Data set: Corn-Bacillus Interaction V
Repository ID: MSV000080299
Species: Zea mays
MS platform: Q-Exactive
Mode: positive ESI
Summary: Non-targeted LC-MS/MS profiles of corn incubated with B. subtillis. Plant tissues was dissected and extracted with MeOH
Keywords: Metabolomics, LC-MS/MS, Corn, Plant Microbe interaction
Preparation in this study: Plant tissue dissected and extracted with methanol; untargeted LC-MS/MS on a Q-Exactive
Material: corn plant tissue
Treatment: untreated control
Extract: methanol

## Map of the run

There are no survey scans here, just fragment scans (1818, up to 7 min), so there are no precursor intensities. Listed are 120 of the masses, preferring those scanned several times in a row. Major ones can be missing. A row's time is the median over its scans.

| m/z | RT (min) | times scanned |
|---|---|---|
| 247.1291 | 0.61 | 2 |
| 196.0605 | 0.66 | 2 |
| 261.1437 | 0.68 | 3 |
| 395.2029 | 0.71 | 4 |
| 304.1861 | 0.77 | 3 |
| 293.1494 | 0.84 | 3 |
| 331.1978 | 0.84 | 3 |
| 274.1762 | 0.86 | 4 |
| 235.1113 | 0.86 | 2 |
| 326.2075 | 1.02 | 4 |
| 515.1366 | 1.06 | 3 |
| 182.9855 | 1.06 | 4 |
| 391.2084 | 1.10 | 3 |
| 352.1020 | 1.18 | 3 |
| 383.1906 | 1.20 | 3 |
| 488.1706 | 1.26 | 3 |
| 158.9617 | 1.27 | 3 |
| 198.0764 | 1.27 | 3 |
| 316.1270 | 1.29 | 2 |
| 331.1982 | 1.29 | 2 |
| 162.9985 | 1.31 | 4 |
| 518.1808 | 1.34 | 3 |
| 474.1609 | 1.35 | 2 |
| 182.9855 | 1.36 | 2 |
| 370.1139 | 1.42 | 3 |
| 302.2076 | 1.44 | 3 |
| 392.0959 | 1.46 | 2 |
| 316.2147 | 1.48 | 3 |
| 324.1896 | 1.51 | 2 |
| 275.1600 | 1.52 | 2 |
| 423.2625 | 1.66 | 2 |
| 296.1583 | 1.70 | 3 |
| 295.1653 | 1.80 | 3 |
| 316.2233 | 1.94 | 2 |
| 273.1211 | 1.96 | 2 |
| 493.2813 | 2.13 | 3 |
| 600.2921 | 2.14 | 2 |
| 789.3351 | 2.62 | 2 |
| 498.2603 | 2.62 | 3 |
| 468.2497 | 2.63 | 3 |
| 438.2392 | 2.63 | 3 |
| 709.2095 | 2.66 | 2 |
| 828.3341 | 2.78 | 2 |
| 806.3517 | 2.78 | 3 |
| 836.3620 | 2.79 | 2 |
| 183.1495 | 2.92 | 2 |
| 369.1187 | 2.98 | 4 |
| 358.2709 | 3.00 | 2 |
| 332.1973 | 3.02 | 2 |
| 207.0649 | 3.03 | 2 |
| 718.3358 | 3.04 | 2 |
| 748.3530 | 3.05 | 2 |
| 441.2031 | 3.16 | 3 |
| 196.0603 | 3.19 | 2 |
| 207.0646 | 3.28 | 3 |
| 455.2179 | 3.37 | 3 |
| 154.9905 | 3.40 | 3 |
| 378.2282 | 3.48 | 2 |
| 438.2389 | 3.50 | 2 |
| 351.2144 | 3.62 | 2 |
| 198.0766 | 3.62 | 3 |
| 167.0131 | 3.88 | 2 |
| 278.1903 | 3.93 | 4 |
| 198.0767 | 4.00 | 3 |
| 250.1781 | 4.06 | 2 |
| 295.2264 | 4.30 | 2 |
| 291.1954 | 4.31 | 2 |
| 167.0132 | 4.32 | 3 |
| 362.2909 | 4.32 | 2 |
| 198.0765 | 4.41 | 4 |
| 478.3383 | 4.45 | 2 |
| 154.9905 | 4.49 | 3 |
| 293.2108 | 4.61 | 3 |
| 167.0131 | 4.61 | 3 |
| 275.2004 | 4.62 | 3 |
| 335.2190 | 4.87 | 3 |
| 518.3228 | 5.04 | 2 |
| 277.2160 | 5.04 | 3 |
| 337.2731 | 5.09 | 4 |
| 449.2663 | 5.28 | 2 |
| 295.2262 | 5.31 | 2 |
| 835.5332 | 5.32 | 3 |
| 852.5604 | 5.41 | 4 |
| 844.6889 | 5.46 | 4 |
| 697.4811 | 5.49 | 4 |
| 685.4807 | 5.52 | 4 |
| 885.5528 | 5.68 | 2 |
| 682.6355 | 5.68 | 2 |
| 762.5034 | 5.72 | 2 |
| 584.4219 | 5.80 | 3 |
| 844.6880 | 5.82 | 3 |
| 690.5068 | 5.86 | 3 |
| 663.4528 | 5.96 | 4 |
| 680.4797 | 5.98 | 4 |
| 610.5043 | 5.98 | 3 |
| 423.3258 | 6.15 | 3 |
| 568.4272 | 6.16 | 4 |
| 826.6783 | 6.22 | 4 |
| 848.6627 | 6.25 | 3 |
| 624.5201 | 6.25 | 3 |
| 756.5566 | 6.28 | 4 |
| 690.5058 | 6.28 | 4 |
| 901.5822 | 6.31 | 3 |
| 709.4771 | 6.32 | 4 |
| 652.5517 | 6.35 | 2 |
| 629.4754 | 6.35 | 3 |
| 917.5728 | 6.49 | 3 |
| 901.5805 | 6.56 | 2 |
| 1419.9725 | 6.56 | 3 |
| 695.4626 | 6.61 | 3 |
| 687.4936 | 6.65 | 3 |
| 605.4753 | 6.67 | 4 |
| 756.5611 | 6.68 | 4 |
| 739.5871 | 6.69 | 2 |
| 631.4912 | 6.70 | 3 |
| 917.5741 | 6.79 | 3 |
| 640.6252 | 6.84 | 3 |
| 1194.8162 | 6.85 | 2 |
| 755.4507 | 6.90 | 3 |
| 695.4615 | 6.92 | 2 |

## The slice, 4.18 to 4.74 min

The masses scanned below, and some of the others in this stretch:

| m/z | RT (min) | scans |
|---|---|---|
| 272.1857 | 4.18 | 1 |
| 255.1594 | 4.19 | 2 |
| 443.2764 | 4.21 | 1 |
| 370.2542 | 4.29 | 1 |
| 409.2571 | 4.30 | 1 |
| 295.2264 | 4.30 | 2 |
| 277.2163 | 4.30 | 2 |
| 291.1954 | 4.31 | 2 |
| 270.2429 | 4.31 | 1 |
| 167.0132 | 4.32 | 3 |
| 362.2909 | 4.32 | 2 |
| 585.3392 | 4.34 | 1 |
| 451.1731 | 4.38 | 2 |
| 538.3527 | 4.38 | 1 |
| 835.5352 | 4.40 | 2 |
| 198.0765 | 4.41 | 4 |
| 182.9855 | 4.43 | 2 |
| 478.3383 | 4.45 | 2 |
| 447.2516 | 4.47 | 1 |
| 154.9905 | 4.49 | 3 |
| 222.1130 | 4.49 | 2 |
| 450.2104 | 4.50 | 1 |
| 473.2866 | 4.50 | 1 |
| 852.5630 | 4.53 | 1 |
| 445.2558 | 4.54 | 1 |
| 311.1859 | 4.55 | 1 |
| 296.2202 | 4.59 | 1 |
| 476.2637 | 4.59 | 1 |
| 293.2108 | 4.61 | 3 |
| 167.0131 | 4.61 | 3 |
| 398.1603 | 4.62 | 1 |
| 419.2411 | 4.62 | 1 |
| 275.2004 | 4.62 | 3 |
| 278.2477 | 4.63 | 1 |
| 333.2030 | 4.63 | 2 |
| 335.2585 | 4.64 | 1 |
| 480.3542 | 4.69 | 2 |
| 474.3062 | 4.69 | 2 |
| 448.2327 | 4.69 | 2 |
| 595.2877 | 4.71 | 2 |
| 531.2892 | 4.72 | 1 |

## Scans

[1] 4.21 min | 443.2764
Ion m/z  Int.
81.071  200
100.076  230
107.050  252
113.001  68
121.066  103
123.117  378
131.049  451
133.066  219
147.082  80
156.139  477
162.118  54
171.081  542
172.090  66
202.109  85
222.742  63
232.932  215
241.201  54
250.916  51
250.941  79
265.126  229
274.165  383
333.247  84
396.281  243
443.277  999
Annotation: Low-mass fragments fit 123.117 C9H15+, 121.066 C8H9O+, 107.050 C7H7O+, 100.076 C5H10NO+, 81.071 C6H9+.

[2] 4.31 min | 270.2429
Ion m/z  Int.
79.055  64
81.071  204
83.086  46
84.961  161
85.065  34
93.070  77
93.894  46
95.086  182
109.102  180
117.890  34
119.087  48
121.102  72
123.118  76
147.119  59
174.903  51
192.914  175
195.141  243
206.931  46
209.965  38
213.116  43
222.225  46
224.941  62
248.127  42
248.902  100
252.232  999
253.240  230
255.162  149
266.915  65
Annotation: Likely formula C16H31NO2 ([M+H]+, ion C16H32NO2+). Confidence 0.76.
Annotated peaks: 252.232 C16H30NO+ (loss of H2O) | 123.118 C9H15+ | 121.102 C9H13+ | 109.102 C8H13+ | 95.086 C7H11+ | 93.070 C7H9+ | 83.086 C6H11+ | 81.071 C6H9+ | 79.055 C6H7+

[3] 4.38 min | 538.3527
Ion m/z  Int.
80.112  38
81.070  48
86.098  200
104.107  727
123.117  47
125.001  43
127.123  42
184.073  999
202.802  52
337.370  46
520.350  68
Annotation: Likely the lipid LPC 18:1;O (C26H52NO8P, [M+H]+). Confidence 0.90.
Annotated peaks: 184.073 C5H15NO4P+ | 123.117 C9H15+ | 104.107 C5H14NO+ | 86.098 C5H12N+ | 81.070 C6H9+

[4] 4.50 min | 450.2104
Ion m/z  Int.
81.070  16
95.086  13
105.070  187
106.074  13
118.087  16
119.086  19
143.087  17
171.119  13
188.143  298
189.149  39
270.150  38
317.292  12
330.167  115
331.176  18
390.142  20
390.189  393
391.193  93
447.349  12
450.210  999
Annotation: Mass differences fit C2H4O2 to 390.189. Low-mass fragments fit 105.070 C8H9+.

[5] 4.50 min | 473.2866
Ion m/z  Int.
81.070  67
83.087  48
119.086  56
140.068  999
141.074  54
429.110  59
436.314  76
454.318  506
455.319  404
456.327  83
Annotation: Low-mass fragments fit 119.086 C9H11+, 81.070 C6H9+.

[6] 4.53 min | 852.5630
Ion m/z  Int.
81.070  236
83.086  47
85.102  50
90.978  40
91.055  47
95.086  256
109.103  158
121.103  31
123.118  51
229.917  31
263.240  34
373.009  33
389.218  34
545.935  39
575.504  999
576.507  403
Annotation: Tentative composition C43H83NO13P+. Confidence 0.88. Class: Glycerophospholipids.
Annotated peaks: 575.504 C37H67O4+ | 95.086 C7H11+ | 91.055 C7H7+ | 85.102 C6H13+ | 83.086 C6H11+ | 81.070 C6H9+

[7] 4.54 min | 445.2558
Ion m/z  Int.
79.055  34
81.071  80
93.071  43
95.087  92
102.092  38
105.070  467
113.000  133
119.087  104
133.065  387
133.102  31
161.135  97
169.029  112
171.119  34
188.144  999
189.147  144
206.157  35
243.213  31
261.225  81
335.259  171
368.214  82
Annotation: Low-mass fragments fit 105.070 C8H9+, 95.087 C7H11+, 81.071 C6H9+.

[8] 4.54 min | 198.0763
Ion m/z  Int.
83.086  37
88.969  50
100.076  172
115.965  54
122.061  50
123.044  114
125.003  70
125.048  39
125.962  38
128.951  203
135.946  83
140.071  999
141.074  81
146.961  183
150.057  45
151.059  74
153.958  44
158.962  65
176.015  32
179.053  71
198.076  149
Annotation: Tentative composition C9H12NO4+. This spectrum alone may not be enough to confirm it. Confidence 0.74.
Annotated peaks: 198.076 precursor | 140.071 C7H10NO2+ (loss of C2H2O2) | 123.044 C7H7O2+ (loss of C2H5NO2) | 100.076 C5H10NO+ (loss of C4H2O3)
Structure candidates for C9H11NO4 [M+H]+, most likely first: 2-hydroxy-N-(2-hydroxy-4-methoxyphenyl)acetamide, COc1ccc(NC(=O)CO)c(O)c1 (0.11) | not listed (0.89)

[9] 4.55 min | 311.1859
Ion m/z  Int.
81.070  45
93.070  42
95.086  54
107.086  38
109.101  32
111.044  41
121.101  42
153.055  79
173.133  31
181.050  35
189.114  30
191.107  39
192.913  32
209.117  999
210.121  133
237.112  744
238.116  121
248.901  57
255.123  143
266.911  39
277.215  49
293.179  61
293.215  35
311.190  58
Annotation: Likely formula C17H26O5 ([M+H]+, ion C17H27O5+). Confidence 0.87.
Annotated peaks: 255.123 C13H19O5+ (loss of C4H8) | 237.112 C13H17O4+ (loss of C4H10O) | 209.117 C12H17O3+ | 153.055 C8H9O3+ | 121.101 C9H13+ | 111.044 C6H7O2+ | 95.086 C7H11+ | 93.070 C7H9+ | 81.070 C6H9+

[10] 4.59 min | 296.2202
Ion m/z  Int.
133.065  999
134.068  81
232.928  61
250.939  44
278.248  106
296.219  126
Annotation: Formula candidates: C17H30NO3+ 0.09.

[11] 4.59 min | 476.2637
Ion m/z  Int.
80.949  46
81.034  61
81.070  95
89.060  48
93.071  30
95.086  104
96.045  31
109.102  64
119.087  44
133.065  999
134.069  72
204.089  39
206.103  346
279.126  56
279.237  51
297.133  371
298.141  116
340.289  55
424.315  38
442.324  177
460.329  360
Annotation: Low-mass fragments fit 109.102 C8H13+, 95.086 C7H11+, 81.070 C6H9+, 81.034 C5H5O+.

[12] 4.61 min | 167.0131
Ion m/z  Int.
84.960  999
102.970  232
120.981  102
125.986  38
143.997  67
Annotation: Reads as inorganic or metal-containing ion. Confidence 0.80.

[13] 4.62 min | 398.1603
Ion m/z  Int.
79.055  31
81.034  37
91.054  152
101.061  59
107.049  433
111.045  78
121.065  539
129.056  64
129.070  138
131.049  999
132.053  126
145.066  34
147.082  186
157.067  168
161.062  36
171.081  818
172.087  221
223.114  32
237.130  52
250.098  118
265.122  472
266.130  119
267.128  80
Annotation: Low-mass fragments fit 129.070 C10H9+, 101.061 C5H9O2+, 91.054 C7H7+. Possible markers: 91.054 (benzyl or tropylium).

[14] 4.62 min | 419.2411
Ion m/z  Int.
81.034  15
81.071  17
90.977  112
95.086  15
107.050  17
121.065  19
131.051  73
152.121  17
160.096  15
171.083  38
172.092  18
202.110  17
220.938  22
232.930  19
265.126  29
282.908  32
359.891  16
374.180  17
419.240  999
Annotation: Tentative composition C22H36NaO6+. This ion alone may not settle the call.

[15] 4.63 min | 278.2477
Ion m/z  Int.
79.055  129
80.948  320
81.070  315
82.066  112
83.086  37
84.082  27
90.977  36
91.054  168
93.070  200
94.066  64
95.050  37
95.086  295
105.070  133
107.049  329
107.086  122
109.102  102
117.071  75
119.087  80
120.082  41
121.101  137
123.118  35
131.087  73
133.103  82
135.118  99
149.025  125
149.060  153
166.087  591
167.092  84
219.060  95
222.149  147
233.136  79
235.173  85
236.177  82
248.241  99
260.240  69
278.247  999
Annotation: Composition C18H32NO+; not identified further. This scan alone may not settle the call. Confidence 0.95.
Annotated peaks: 278.247 precursor | 123.118 C9H15+ | 121.101 C9H13+ | 119.087 C9H11+ | 117.071 C9H9+ | 109.102 C8H13+ | 107.086 C8H11+ | 107.049 C7H7O+ | 105.070 C8H9+ | 95.086 C7H11+ | 95.050 C6H7O+ | 94.066 C6H8N+ | 93.070 C7H9+ | 91.054 C7H7+ | 84.082 C5H10N+ | 83.086 C6H11+ | 82.066 C5H8N+ | 81.070 C6H9+ | 79.055 C6H7+
Structure candidates for C18H31NO [M+H]+, most likely first: Lepadin B, CCCCC=CC=CC1CCCC2NC(C)C(O)CC12 (0.08) | not listed (0.92)

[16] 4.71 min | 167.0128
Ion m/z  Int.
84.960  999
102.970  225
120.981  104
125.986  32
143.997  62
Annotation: Reads as inorganic or metal-containing ion. Confidence 0.80.

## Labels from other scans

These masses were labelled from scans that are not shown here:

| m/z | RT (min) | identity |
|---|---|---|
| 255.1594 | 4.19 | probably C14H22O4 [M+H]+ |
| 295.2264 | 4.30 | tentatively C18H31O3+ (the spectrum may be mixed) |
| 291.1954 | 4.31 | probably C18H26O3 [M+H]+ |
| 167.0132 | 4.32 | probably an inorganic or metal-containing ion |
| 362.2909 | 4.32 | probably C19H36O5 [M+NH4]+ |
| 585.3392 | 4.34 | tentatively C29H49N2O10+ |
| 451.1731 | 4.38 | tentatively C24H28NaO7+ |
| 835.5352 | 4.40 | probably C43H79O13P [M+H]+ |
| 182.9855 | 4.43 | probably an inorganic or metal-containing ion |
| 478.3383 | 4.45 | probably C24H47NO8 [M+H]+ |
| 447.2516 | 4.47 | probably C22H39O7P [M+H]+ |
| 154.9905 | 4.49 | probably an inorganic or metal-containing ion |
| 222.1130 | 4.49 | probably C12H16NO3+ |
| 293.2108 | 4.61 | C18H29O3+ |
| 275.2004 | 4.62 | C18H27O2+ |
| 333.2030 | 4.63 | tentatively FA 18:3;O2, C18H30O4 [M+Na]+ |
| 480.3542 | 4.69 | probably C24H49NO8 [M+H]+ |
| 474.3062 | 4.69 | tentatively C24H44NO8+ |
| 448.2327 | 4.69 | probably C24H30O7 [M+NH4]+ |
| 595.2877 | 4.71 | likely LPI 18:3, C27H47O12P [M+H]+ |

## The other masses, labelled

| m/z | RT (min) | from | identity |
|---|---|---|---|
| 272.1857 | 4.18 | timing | probably [M+NH4]+ of the molecule that gives 255.1594 (C14H22O4) |
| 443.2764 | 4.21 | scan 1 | unlabelled |
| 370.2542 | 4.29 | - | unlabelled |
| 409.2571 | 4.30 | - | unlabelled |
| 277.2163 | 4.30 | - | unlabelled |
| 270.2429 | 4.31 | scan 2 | probably C16H31NO2 [M+H]+ |
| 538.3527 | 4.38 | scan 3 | likely LPC 18:1;O, C26H52NO8P [M+H]+ |
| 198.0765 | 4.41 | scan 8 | tentatively C9H12NO4+ |
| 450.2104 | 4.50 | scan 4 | unlabelled |
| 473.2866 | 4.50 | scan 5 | unlabelled |
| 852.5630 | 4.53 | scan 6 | tentatively C43H83NO13P+ |
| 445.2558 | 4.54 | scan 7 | unlabelled |
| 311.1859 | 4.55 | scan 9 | probably C17H26O5 [M+H]+ |
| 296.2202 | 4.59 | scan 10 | unlabelled |
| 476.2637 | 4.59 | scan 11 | unlabelled |
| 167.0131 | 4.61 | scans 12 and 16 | probably an inorganic or metal-containing ion |
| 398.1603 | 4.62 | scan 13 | unlabelled |
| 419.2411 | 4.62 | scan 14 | tentatively C22H36NaO6+ |
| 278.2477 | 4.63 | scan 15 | probably C18H32NO+ |
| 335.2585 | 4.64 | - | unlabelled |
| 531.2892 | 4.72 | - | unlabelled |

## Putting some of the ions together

- At 4.19 min, 2 masses probably come from one molecule, C14H22O4: 255.1594 [M+H]+ and 272.1857 [M+NH4]+.